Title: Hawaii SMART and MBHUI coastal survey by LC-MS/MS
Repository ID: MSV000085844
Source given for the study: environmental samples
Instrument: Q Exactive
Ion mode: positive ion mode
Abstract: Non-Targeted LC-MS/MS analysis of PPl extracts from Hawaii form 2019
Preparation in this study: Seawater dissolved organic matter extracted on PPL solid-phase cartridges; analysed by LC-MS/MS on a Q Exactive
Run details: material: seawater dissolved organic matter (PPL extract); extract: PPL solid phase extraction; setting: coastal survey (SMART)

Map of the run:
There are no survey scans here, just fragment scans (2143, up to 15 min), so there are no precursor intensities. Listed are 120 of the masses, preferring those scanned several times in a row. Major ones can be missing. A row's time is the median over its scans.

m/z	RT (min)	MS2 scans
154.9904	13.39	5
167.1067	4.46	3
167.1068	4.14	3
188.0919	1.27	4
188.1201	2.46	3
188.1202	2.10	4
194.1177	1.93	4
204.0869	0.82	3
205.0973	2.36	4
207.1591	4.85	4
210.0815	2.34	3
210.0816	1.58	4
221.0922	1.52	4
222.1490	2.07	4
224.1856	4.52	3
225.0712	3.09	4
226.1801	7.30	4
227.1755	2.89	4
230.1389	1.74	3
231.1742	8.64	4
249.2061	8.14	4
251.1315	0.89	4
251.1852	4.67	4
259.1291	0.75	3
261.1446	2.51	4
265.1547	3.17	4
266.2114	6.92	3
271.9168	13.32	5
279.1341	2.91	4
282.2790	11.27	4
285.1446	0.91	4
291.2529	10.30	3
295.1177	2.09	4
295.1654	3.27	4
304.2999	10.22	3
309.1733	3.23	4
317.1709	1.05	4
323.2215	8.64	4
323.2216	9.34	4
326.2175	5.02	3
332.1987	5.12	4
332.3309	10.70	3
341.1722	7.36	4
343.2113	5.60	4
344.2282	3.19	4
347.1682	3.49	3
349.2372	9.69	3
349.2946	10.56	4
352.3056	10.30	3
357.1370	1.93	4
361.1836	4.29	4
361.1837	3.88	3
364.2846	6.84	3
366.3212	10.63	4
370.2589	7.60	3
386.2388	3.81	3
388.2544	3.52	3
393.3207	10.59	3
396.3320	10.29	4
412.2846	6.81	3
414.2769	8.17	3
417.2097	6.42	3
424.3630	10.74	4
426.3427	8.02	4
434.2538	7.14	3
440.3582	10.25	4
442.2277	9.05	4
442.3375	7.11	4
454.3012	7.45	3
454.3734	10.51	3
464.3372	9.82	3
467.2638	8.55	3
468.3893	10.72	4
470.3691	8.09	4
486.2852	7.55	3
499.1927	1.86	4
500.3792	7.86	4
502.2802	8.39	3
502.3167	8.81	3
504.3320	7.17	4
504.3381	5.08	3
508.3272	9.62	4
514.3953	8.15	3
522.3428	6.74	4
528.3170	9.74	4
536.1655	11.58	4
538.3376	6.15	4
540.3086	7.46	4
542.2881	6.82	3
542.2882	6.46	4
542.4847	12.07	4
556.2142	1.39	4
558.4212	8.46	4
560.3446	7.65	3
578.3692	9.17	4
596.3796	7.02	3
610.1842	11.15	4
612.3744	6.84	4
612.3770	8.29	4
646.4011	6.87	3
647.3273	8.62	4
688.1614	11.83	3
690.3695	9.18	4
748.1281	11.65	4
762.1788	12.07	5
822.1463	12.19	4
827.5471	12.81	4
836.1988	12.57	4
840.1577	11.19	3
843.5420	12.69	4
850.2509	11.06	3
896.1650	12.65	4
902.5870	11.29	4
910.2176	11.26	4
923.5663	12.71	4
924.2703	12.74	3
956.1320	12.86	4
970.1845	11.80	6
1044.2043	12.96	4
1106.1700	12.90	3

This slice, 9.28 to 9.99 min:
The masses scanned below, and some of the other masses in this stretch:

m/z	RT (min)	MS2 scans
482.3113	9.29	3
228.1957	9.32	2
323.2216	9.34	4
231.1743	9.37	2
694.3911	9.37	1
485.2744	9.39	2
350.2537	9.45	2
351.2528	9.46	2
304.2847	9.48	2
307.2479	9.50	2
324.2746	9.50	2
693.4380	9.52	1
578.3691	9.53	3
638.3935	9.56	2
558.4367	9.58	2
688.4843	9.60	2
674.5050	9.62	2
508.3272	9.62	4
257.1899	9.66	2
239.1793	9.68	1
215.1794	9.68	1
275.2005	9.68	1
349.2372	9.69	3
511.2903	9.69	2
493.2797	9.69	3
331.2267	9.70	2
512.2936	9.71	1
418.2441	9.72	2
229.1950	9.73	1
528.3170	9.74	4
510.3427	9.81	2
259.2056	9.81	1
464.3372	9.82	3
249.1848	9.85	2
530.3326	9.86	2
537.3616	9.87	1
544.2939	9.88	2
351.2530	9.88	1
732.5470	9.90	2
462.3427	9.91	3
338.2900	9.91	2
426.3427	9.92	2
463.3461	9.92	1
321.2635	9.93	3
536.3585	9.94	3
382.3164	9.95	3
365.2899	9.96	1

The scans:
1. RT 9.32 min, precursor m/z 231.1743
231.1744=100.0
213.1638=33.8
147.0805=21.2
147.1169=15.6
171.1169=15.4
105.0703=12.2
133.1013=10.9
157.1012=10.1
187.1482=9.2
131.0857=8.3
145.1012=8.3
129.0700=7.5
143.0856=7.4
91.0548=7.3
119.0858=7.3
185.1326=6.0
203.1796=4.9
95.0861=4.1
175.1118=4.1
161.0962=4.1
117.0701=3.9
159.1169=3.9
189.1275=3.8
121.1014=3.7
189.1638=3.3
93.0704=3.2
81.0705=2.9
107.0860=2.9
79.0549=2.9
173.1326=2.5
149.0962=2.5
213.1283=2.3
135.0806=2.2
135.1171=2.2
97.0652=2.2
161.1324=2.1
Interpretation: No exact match. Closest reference: 5-hydroxyculmorin, CC1(C)C(O)CCC2(C)C3C(O)CC2(C)C(O)C31 ([M+H-2H2O]+ 219.1743), shifted by +12.0000 (+C). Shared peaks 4, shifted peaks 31. Ion formula C16H23O+. The scaffold is a hypothesis.
Peak assignments:
  81.0705 = C6H9+
  91.0548 = C7H7+
  93.0704 = C7H9+
  95.0861 = C7H11+
  97.0652 = C6H9O+
  105.0703 = C8H9+
  107.0860 = C8H11+
  117.0701 = C9H9+
  119.0858 = C9H11+
  121.1014 = C9H13+
  131.0857 = C10H11+
  133.1013 = C10H13+ (loss of C6H10O)
  135.0806 = C9H11O+ (loss of C7H12)
  135.1171 = C10H15+ (loss of C6H8O)
  143.0856 = C11H11+ (loss of C5H12O)
  145.1012 = C11H13+ (loss of C5H10O)
  147.0805 = C10H11O+ (loss of C6H12)
  147.1169 = C11H15+ (loss of C5H8O)
  149.0962 = C10H13O+ (loss of C6H10)
  157.1012 = C12H13+ (loss of C4H10O)
  159.1169 = C12H15+ (loss of C4H8O)
  161.0962 = C11H13O+ (loss of C5H10)
  161.1324 = C12H17+ (loss of C4H6O)
  171.1169 = C13H15+ (loss of C3H8O)
  173.1326 = C13H17+ (loss of C3H6O)
  175.1118 = C12H15O+ (loss of C4H8)
  185.1326 = C14H17+ (loss of C2H6O)
  187.1482 = C14H19+ (loss of C2H4O)
  189.1275 = C13H17O+ (loss of C3H6)
  189.1638 = C14H21+ (loss of C2H2O)
  203.1796 = C15H23+ (loss of CO)
  213.1638 = C16H21+ (loss of H2O)
  231.1744 = C16H23O+ precursor

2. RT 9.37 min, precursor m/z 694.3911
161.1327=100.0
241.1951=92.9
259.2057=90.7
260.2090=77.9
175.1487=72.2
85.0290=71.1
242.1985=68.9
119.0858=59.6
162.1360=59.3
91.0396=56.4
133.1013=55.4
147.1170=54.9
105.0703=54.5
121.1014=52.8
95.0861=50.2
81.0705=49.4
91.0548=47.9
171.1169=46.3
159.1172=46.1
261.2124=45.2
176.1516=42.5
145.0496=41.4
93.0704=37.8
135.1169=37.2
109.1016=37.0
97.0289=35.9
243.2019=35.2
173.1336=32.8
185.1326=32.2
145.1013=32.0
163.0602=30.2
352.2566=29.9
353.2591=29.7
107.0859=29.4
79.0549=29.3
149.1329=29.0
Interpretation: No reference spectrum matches. Formula: undetermined. Fragments with one fitting formula: 171.1169 C13H15+, 163.0602 C6H11O5+, 161.1327 C12H17+, 159.1172 C12H15+, 149.1329 C11H17+, 147.1170 C11H15+, 145.1013 C11H13+, 145.0496 C6H9O4+, 135.1169 C10H15+, 133.1013 C10H13+, 121.1014 C9H13+, 119.0858 C9H11+, 109.1016 C8H13+, 107.0859 C8H11+, 105.0703 C8H9+, 97.0289 C5H5O2+, 95.0861 C7H11+, 93.0704 C7H9+, 91.0548 C7H7+, 91.0396 C3H7O3+, 85.0290 C4H5O2+, 81.0705 C6H9+, 79.0549 C6H7+. Often a marker: 163.0602 (hexose oxonium), 91.0548 (benzyl or tropylium); isomers are possible.

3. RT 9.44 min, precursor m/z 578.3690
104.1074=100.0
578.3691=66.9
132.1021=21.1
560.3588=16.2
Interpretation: Tentative composition C32H52NO8+. Confidence 0.52.
Peak assignments:
  104.1074 = C5H14NO+
  132.1021 = C6H14NO2+
  560.3588 = C32H50NO7+ (loss of H2O)
  578.3691 = C32H52NO8+ precursor

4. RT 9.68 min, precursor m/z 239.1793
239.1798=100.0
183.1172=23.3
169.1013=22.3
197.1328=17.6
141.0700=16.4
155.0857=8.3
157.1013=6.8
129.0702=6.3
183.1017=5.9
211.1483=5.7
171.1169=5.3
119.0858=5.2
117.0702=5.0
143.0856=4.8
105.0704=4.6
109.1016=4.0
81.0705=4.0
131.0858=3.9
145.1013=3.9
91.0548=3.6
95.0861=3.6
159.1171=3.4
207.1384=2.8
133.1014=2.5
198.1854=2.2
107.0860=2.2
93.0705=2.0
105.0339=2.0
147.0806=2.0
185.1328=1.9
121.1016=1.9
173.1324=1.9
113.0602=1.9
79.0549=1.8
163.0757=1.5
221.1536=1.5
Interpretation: Composition C18H23+; not identified further. Confidence 0.98.
Peak assignments:
  79.0549 = C6H7+
  81.0705 = C6H9+
  91.0548 = C7H7+
  93.0705 = C7H9+
  95.0861 = C7H11+
  105.0704 = C8H9+
  107.0860 = C8H11+
  109.1016 = C8H13+
  117.0702 = C9H9+
  119.0858 = C9H11+
  121.1016 = C9H13+
  129.0702 = C10H9+
  131.0858 = C10H11+
  133.1014 = C10H13+
  141.0700 = C11H9+ (loss of C7H14)
  143.0856 = C11H11+ (loss of C7H12)
  145.1013 = C11H13+ (loss of C7H10)
  155.0857 = C12H11+ (loss of C6H12)
  157.1013 = C12H13+ (loss of C6H10)
  159.1171 = C12H15+ (loss of C6H8)
  169.1013 = C13H13+ (loss of C5H10)
  171.1169 = C13H15+ (loss of C5H8)
  173.1324 = C13H17+ (loss of C5H6)
  183.1172 = C14H15+ (loss of C4H8)
  185.1328 = C14H17+ (loss of C4H6)
  197.1328 = C15H17+ (loss of C3H6)
  211.1483 = C16H19+ (loss of C2H4)
  239.1798 = C18H23+ precursor

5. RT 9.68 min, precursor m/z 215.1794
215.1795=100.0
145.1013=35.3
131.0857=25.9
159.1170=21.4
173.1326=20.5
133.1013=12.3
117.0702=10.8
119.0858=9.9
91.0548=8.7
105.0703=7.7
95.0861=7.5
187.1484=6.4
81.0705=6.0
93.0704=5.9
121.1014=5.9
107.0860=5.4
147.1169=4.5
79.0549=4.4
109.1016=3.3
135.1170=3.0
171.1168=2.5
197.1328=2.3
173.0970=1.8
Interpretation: Composition C16H23+; not identified further. Confidence 1.00.
Peak assignments:
  79.0549 = C6H7+
  81.0705 = C6H9+
  91.0548 = C7H7+
  93.0704 = C7H9+
  95.0861 = C7H11+
  105.0703 = C8H9+
  107.0860 = C8H11+
  109.1016 = C8H13+
  117.0702 = C9H9+ (loss of C7H14)
  119.0858 = C9H11+ (loss of C7H12)
  121.1014 = C9H13+ (loss of C7H10)
  131.0857 = C10H11+ (loss of C6H12)
  133.1013 = C10H13+ (loss of C6H10)
  135.1170 = C10H15+ (loss of C6H8)
  145.1013 = C11H13+ (loss of C5H10)
  147.1169 = C11H15+ (loss of C5H8)
  159.1170 = C12H15+ (loss of C4H8)
  171.1168 = C13H15+ (loss of C3H8)
  173.1326 = C13H17+ (loss of C3H6)
  187.1484 = C14H19+ (loss of C2H4)
  215.1795 = C16H23+ precursor

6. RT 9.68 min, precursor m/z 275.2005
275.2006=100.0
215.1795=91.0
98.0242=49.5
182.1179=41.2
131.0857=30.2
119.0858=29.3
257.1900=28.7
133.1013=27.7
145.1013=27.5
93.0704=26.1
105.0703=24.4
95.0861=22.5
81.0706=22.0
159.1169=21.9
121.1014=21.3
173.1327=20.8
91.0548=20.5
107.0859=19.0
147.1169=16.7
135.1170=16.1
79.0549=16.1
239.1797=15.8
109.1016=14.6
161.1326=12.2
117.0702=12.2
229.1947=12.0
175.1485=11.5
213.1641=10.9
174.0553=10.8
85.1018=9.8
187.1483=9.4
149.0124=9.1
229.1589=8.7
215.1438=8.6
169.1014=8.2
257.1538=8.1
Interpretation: Composition C18H27O2+; not identified further. Confidence 1.00.
Peak assignments:
  79.0549 = C6H7+
  81.0706 = C6H9+
  85.1018 = C6H13+
  91.0548 = C7H7+
  93.0704 = C7H9+
  95.0861 = C7H11+
  105.0703 = C8H9+
  107.0859 = C8H11+
  109.1016 = C8H13+
  117.0702 = C9H9+
  119.0858 = C9H11+
  121.1014 = C9H13+
  131.0857 = C10H11+
  133.1013 = C10H13+
  135.1170 = C10H15+
  145.1013 = C11H13+
  147.1169 = C11H15+
  159.1169 = C12H15+
  161.1326 = C12H17+
  173.1327 = C13H17+
  175.1485 = C13H19+
  187.1483 = C14H19+ (loss of C4H8O2)
  213.1641 = C16H21+ (loss of C2H6O2)
  215.1438 = C15H19O+ (loss of C3H8O)
  215.1795 = C16H23+ (loss of C2H4O2)
  229.1589 = C16H21O+ (loss of C2H6O)
  229.1947 = C17H25+ (loss of CH2O2)
  239.1797 = C18H23+ (loss of 2 H2O)
  257.1900 = C18H25O+ (loss of H2O)
  275.2006 = C18H27O2+ precursor

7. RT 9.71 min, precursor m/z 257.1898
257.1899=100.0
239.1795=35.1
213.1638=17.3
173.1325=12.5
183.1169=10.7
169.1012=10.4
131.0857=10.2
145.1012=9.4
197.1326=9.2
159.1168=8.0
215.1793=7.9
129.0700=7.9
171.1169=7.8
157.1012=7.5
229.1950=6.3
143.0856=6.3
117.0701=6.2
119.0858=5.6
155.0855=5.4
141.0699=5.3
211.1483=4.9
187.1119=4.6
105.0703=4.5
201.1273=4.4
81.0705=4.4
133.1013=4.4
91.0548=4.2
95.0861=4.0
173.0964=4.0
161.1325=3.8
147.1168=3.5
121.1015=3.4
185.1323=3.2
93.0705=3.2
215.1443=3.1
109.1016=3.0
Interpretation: Composition C18H25O+; not identified further. Confidence 1.00.
Peak assignments:
  81.0705 = C6H9+
  91.0548 = C7H7+
  93.0705 = C7H9+
  95.0861 = C7H11+
  105.0703 = C8H9+
  109.1016 = C8H13+
  117.0701 = C9H9+
  119.0858 = C9H11+
  121.1015 = C9H13+
  129.0700 = C10H9+
  131.0857 = C10H11+
  133.1013 = C10H13+
  141.0699 = C11H9+
  143.0856 = C11H11+
  145.1012 = C11H13+
  147.1168 = C11H15+
  155.0855 = C12H11+
  157.1012 = C12H13+
  159.1168 = C12H15+ (loss of C6H10O)
  161.1325 = C12H17+ (loss of C6H8O)
  169.1012 = C13H13+ (loss of C5H12O)
  171.1169 = C13H15+ (loss of C5H10O)
  173.0964 = C12H13O+ (loss of C6H12)
  173.1325 = C13H17+ (loss of C5H8O)
  183.1169 = C14H15+ (loss of C4H10O)
  185.1323 = C14H17+ (loss of C4H8O)
  187.1119 = C13H15O+ (loss of C5H10)
  197.1326 = C15H17+ (loss of C3H8O)
  201.1273 = C14H17O+ (loss of C4H8)
  211.1483 = C16H19+ (loss of C2H6O)
  213.1638 = C16H21+ (loss of C2H4O)
  215.1443 = C15H19O+ (loss of C3H6)
  215.1793 = C16H23+ (loss of C2H2O)
  229.1950 = C17H25+ (loss of CO)
  239.1795 = C18H23+ (loss of H2O)
  257.1899 = C18H25O+ precursor

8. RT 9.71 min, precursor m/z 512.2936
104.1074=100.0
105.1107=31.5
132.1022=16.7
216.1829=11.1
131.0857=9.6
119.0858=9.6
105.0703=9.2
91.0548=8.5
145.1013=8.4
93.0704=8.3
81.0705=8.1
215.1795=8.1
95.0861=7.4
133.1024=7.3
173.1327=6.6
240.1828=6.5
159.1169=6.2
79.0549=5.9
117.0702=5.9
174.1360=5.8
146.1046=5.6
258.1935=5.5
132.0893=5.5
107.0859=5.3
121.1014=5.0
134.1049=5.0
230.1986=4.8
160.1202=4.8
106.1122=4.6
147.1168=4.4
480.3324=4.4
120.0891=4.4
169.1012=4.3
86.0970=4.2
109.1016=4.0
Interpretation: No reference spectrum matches. Formula: undetermined. Fragments with one fitting formula: 173.1327 C13H17+, 159.1169 C12H15+, 145.1013 C11H13+, 132.1022 C6H14NO2+, 131.0857 C10H11+, 121.1014 C9H13+, 119.0858 C9H11+, 117.0702 C9H9+, 107.0859 C8H11+, 105.0703 C8H9+, 104.1074 C5H14NO+, 95.0861 C7H11+, 93.0704 C7H9+, 91.0548 C7H7+, 81.0705 C6H9+. Often a marker: 104.1074 (choline); isomers are possible.

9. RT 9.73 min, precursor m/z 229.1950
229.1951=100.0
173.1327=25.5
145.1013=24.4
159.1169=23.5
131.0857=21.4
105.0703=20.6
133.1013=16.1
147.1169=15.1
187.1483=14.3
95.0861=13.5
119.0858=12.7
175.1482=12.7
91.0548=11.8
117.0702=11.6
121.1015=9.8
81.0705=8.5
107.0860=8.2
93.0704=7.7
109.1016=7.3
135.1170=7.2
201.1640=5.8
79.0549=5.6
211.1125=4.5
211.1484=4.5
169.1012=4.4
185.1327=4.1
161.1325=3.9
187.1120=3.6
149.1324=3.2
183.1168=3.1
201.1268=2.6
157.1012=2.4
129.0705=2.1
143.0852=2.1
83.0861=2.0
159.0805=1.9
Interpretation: Composition C17H25+; not identified further. Confidence 1.00.
Peak assignments:
  79.0549 = C6H7+
  81.0705 = C6H9+
  83.0861 = C6H11+
  91.0548 = C7H7+
  93.0704 = C7H9+
  95.0861 = C7H11+
  105.0703 = C8H9+
  107.0860 = C8H11+
  109.1016 = C8H13+
  117.0702 = C9H9+
  119.0858 = C9H11+
  121.1015 = C9H13+
  129.0705 = C10H9+
  131.0857 = C10H11+ (loss of C7H14)
  133.1013 = C10H13+ (loss of C7H12)
  135.1170 = C10H15+ (loss of C7H10)
  143.0852 = C11H11+ (loss of C6H14)
  145.1013 = C11H13+ (loss of C6H12)
  147.1169 = C11H15+ (loss of C6H10)
  149.1324 = C11H17+ (loss of C6H8)
  157.1012 = C12H13+ (loss of C5H12)
  159.1169 = C12H15+ (loss of C5H10)
  161.1325 = C12H17+ (loss of C5H8)
  173.1327 = C13H17+ (loss of C4H8)
  175.1482 = C13H19+ (loss of C4H6)
  185.1327 = C14H17+ (loss of C3H8)
  187.1483 = C14H19+ (loss of C3H6)
  201.1640 = C15H21+ (loss of C2H4)
  229.1951 = C17H25+ precursor

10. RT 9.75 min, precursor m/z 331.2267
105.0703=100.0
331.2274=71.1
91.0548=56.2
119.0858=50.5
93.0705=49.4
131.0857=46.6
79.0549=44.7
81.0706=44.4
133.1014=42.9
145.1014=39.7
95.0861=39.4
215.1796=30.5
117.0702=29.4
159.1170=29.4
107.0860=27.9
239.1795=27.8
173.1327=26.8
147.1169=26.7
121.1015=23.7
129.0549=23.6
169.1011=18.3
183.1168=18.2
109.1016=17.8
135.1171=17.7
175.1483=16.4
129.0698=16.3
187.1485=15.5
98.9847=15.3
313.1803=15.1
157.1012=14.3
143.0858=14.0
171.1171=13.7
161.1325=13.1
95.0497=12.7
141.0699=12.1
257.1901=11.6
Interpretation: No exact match. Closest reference: *OCC1CO1 with * = one 20:4 acyl chain ([M+H]+ 361.2737), shifted by -30.0470 (-C2H6). (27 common, 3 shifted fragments) That gives C21H30O3 ([M+H]+). The scaffold is a hypothesis.
Peak assignments:
  79.0549 = C6H7+
  81.0706 = C6H9+
  91.0548 = C7H7+
  93.0705 = C7H9+
  95.0497 = C6H7O+
  95.0861 = C7H11+
  105.0703 = C8H9+
  107.0860 = C8H11+
  109.1016 = C8H13+
  117.0702 = C9H9+
  119.0858 = C9H11+
  121.1015 = C9H13+
  129.0549 = C6H9O3+
  129.0698 = C10H9+
  131.0857 = C10H11+
  133.1014 = C10H13+
  135.1171 = C10H15+
  141.0699 = C11H9+
  143.0858 = C11H11+
  145.1014 = C11H13+
  147.1169 = C11H15+
  157.1012 = C12H13+
  159.1170 = C12H15+
  161.1325 = C12H17+
  171.1171 = C13H15+
  173.1327 = C13H17+
  175.1483 = C13H19+
  239.1795 = C18H23+ (loss of C3H8O3)
  331.2274 = C21H31O3+ precursor

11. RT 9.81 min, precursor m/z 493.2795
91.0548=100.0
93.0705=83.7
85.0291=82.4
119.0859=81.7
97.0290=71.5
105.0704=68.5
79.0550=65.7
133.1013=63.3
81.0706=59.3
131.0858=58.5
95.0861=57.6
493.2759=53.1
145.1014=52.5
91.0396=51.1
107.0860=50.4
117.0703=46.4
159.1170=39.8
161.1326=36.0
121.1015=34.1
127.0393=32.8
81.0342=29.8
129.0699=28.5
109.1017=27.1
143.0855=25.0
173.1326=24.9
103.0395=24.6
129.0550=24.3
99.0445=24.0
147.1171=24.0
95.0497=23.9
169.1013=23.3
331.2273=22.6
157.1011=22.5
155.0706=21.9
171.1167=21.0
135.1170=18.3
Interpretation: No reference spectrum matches. Formula candidates: C27H41O8+ 0.82. Assuming C27H41O8+: assigned product ions: 331.2273 C21H31O3+, 173.1326 C13H17+, 171.1167 C13H15+, 169.1013 C13H13+, 161.1326 C12H17+, 159.1170 C12H15+, 157.1011 C12H13+, 155.0706 C8H11O3+, 147.1171 C11H15+, 145.1014 C11H13+, 143.0855 C11H11+, 135.1170 C10H15+, 133.1013 C10H13+, 131.0858 C10H11+, 129.0699 C10H9+, 129.0550 C6H9O3+, 127.0393 C6H7O3+, 121.1015 C9H13+, 119.0859 C9H11+, 117.0703 C9H9+, 109.1017 C8H13+, 107.0860 C8H11+, 105.0704 C8H9+, 103.0395 C4H7O3+, 99.0445 C5H7O2+, 97.0290 C5H5O2+, 95.0861 C7H11+, 95.0497 C6H7O+, 93.0705 C7H9+, 91.0548 C7H7+, 91.0396 C3H7O3+, 85.0291 C4H5O2+, 81.0706 C6H9+, 81.0342 C5H5O+, 79.0550 C6H7+. Neutral losses: C6H10O5 to 331.2273.

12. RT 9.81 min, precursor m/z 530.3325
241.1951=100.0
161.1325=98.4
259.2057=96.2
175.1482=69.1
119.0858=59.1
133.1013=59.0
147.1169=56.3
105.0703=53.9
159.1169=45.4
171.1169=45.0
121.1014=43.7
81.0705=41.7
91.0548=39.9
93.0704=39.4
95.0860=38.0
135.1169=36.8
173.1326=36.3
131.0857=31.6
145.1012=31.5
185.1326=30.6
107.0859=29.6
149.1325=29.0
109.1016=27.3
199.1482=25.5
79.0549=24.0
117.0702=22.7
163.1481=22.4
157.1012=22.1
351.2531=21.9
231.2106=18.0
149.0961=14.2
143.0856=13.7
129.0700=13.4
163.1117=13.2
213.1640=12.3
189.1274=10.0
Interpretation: Ion C27H48NO9+, likely [M+NH4]+ of C27H44O9; structure open. Confidence 0.97.
Peak assignments:
  79.0549 = C6H7+
  81.0705 = C6H9+
  91.0548 = C7H7+
  93.0704 = C7H9+
  95.0860 = C7H11+
  105.0703 = C8H9+
  107.0859 = C8H11+
  109.1016 = C8H13+
  117.0702 = C9H9+
  119.0858 = C9H11+
  121.1014 = C9H13+
  129.0700 = C10H9+
  131.0857 = C10H11+
  133.1013 = C10H13+
  135.1169 = C10H15+
  143.0856 = C11H11+
  145.1012 = C11H13+
  147.1169 = C11H15+
  149.0961 = C10H13O+
  149.1325 = C11H17+
  157.1012 = C12H13+
  159.1169 = C12H15+
  161.1325 = C12H17+
  163.1117 = C11H15O+
  163.1481 = C12H19+
  171.1169 = C13H15+
  173.1326 = C13H17+
  175.1482 = C13H19+
  185.1326 = C14H17+
  189.1274 = C13H17O+
  199.1482 = C15H19+
  213.1640 = C16H21+
  231.2106 = C17H27+
  241.1951 = C18H25+
  259.2057 = C18H27O+
  351.2531 = C21H35O4+

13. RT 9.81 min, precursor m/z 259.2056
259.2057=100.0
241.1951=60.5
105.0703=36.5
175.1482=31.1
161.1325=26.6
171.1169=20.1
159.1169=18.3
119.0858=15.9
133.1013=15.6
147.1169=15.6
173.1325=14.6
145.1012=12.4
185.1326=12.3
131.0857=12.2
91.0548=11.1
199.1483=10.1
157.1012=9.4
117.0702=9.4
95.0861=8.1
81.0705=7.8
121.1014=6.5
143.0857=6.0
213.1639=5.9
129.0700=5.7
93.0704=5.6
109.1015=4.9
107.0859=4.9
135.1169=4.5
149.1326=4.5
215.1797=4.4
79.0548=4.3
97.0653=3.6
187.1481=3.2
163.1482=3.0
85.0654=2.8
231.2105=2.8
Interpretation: Composition C18H27O+; not identified further. Confidence 1.00. Class: Fatty Acyls.
Peak assignments:
  79.0548 = C6H7+
  81.0705 = C6H9+
  85.0654 = C5H9O+
  91.0548 = C7H7+
  93.0704 = C7H9+
  95.0861 = C7H11+
  97.0653 = C6H9O+
  105.0703 = C8H9+
  107.0859 = C8H11+
  109.1015 = C8H13+
  117.0702 = C9H9+
  119.0858 = C9H11+
  121.1014 = C9H13+
  129.0700 = C10H9+
  131.0857 = C10H11+
  133.1013 = C10H13+
  135.1169 = C10H15+
  143.0857 = C11H11+
  145.1012 = C11H13+
  147.1169 = C11H15+
  149.1326 = C11H17+
  157.1012 = C12H13+
  159.1169 = C12H15+
  161.1325 = C12H17+ (loss of C6H10O)
  163.1482 = C12H19+ (loss of C6H8O)
  171.1169 = C13H15+ (loss of C5H12O)
  173.1325 = C13H17+ (loss of C5H10O)
  175.1482 = C13H19+ (loss of C5H8O)
  185.1326 = C14H17+ (loss of C4H10O)
  187.1481 = C14H19+ (loss of C4H8O)
  199.1483 = C15H19+ (loss of C3H8O)
  213.1639 = C16H21+ (loss of C2H6O)
  215.1797 = C16H23+ (loss of C2H4O)
  231.2105 = C17H27+ (loss of CO)
  241.1951 = C18H25+ (loss of H2O)
  259.2057 = C18H27O+ precursor

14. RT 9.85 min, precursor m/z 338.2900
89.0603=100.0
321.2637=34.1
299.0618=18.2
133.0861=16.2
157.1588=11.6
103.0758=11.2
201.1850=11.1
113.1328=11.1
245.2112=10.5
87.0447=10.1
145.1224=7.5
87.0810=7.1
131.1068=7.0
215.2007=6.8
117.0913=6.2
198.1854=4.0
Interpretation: Ion C17H40NO5+, likely [M+NH4]+ of C17H36O5; structure open. Confidence 0.90. Class: Organooxygen compounds.
Peak assignments:
  87.0447 = C4H7O2+
  87.0810 = C5H11O+
  103.0758 = C5H11O2+
  113.1328 = C8H17+
  117.0913 = C6H13O2+
  131.1068 = C7H15O2+
  145.1224 = C8H17O2+
  157.1588 = C10H21O+
  245.2112 = C14H29O3+
  321.2637 = C17H37O5+ (loss of NH3)

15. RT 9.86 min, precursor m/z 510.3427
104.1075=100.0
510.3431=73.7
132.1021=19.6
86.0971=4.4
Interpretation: Composition C28H48NO7+; not identified further. Confidence 0.91. Class: Fatty Acyls.
Peak assignments:
  86.0971 = C5H12N+
  104.1075 = C5H14NO+
  132.1021 = C6H14NO2+
  510.3431 = C28H48NO7+ precursor

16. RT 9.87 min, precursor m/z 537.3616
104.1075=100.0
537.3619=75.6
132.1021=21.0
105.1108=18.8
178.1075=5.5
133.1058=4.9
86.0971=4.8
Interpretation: Tentatively LDGCC 20:5, CCC=CCC=CCC=CCC=CCC=CCCCC(=O)OCC(O)COC(OCC[N+](C)(C)C)C(=O)[O-] or a related isomer (C30H49NO7, [M+H]+). The selected precursor is its M+1 isotope peak. Confidence 0.55.

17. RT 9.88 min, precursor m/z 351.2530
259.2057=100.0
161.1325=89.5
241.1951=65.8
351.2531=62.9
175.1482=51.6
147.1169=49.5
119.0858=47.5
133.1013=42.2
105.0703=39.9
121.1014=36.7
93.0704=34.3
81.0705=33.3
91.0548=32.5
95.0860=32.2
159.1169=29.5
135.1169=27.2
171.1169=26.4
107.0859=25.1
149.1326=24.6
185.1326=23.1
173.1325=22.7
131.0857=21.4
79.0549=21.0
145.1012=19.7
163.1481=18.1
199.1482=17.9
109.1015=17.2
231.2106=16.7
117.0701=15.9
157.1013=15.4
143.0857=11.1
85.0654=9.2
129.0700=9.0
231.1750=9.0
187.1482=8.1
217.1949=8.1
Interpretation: Composition C21H35O4+; not identified further. Confidence 1.00.
Peak assignments:
  79.0549 = C6H7+
  81.0705 = C6H9+
  85.0654 = C5H9O+
  91.0548 = C7H7+
  93.0704 = C7H9+
  95.0860 = C7H11+
  105.0703 = C8H9+
  107.0859 = C8H11+
  109.1015 = C8H13+
  117.0701 = C9H9+
  119.0858 = C9H11+
  121.1014 = C9H13+
  129.0700 = C10H9+
  131.0857 = C10H11+
  133.1013 = C10H13+
  135.1169 = C10H15+
  143.0857 = C11H11+
  145.1012 = C11H13+
  147.1169 = C11H15+
  149.1326 = C11H17+
  157.1013 = C12H13+
  159.1169 = C12H15+
  161.1325 = C12H17+
  163.1481 = C12H19+
  171.1169 = C13H15+
  173.1325 = C13H17+
  175.1482 = C13H19+
  185.1326 = C14H17+
  187.1482 = C14H19+
  217.1949 = C16H25+
  231.1750 = C16H23O+
  231.2106 = C17H27+
  241.1951 = C18H25+
  259.2057 = C18H27O+ (loss of C3H8O3)
  351.2531 = C21H35O4+ precursor

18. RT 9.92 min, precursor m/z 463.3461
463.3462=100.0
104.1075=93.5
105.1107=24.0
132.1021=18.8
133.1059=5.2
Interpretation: Tentatively LDGCC 14:0, CCCCCCCCCCCCCC(=O)OCC(O)COC(OCC[N+](C)(C)C)C(=O)[O-] or a related isomer (C24H47NO7, [M+H]+). The selected precursor is its M+1 isotope peak. Confidence 0.58.

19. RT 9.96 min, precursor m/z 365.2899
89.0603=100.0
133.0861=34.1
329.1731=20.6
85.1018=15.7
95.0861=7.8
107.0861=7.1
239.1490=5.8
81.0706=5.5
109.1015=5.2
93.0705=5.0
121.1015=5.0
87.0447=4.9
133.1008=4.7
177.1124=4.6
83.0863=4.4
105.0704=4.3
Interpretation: Ion C19H41O6+, likely [M+H]+ of C19H40O6; structure open. Confidence 0.95. Class: Organooxygen compounds.
Ranked candidates for C19H40O6 [M+H]+:
  3,6,9,12,15-Pentaoxatetracosan-1-ol, CCCCCCCCCOCCOCCOCCOCCOCCO (0.44)
  CCCCCC(C)CCOCCOCCOCCOCCOCCO (0.06)
  CCCCCCC(C)COCCOCCOCCOCCOCCO (0.04)
  CC(C)CCCCCCOCCOCCOCCOCCOCCO (0.04)
  CCC(C)CCCCCOCCOCCOCCOCCOCCO (0.03)
  not listed (0.39)
Peak assignments:
  81.0706 = C6H9+
  83.0863 = C6H11+
  85.1018 = C6H13+
  87.0447 = C4H7O2+
  89.0603 = C4H9O2+
  93.0705 = C7H9+
  95.0861 = C7H11+
  105.0704 = C8H9+
  107.0861 = C8H11+
  109.1015 = C8H13+
  121.1015 = C9H13+
  133.0861 = C6H13O3+
  133.1008 = C10H13+
  177.1124 = C8H17O4+
  239.1490 = C10H23O6+

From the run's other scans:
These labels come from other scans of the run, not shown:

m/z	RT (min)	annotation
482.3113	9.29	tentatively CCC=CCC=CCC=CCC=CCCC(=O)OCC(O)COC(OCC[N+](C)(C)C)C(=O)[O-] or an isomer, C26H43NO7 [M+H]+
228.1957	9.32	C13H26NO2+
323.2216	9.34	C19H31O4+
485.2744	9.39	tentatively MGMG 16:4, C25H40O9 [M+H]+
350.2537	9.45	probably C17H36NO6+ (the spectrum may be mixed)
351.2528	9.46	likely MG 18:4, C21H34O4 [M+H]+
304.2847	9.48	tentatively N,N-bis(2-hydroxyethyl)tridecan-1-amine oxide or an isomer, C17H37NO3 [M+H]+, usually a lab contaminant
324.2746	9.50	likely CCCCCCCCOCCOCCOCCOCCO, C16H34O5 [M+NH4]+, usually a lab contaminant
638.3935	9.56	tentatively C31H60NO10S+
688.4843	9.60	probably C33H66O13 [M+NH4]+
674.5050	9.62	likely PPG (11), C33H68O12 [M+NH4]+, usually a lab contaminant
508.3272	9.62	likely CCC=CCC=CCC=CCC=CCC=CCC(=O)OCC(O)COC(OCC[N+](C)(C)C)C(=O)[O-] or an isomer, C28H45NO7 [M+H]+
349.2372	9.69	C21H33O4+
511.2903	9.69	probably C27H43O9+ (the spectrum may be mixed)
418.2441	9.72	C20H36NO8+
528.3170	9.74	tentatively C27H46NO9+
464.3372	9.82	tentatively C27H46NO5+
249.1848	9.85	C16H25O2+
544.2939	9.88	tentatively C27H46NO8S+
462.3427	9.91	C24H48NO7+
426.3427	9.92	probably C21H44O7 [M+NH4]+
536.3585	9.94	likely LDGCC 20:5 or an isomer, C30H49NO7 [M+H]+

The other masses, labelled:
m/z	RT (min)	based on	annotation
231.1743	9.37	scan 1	C16H23O+
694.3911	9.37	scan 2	not assigned
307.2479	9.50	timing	probably [M+H]+ of the molecule that gives 324.2746 (likely CCCCCCCCOCCOCCOCCOCCO), usually a lab contaminant
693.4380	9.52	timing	probably [M+Na]+ of the molecule that gives 688.4843 (C33H66O13)
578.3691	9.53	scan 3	tentatively C32H52NO8+
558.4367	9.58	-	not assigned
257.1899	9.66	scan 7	C18H25O+
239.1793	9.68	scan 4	C18H23+
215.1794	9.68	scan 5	C16H23+
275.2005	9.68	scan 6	C18H27O2+
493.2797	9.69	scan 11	not assigned
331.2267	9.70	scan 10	probably C21H30O3 [M+H]+
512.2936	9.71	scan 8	not assigned
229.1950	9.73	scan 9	C17H25+
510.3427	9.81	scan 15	C28H48NO7+
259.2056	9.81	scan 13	C18H27O+
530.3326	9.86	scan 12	probably C27H44O9 [M+NH4]+
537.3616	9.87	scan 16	perhaps an isotope peak of C30H50NO7+
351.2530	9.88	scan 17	C21H35O4+
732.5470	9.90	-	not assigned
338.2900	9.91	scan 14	probably C17H36O5 [M+NH4]+
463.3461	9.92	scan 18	perhaps an isotope peak of C24H48NO7+
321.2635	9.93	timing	probably [M+H]+ of the molecule that gives 338.2900 (C17H36O5)
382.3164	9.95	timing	probably [M+NH4]+ of the molecule that gives 365.2899 (C19H40O6)
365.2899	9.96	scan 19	probably C19H40O6 [M+H]+

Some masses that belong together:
- At 9.50 min, 2 masses probably come from one molecule, likely CCCCCCCCOCCOCCOCCOCCO (C16H34O5), usually a lab contaminant: 324.2746 [M+NH4]+ and 307.2479 [M+H]+.
- At 9.60 min, 2 masses probably come from one molecule, C33H66O13: 688.4843 [M+NH4]+ and 693.4380 [M+Na]+.
- At 9.91 min, 2 masses probably come from one molecule, C17H36O5: 338.2900 [M+NH4]+ and 321.2635 [M+H]+.
- At 9.96 min, 2 masses probably come from one molecule, C19H40O6: 365.2899 [M+H]+ and 382.3164 [M+NH4]+.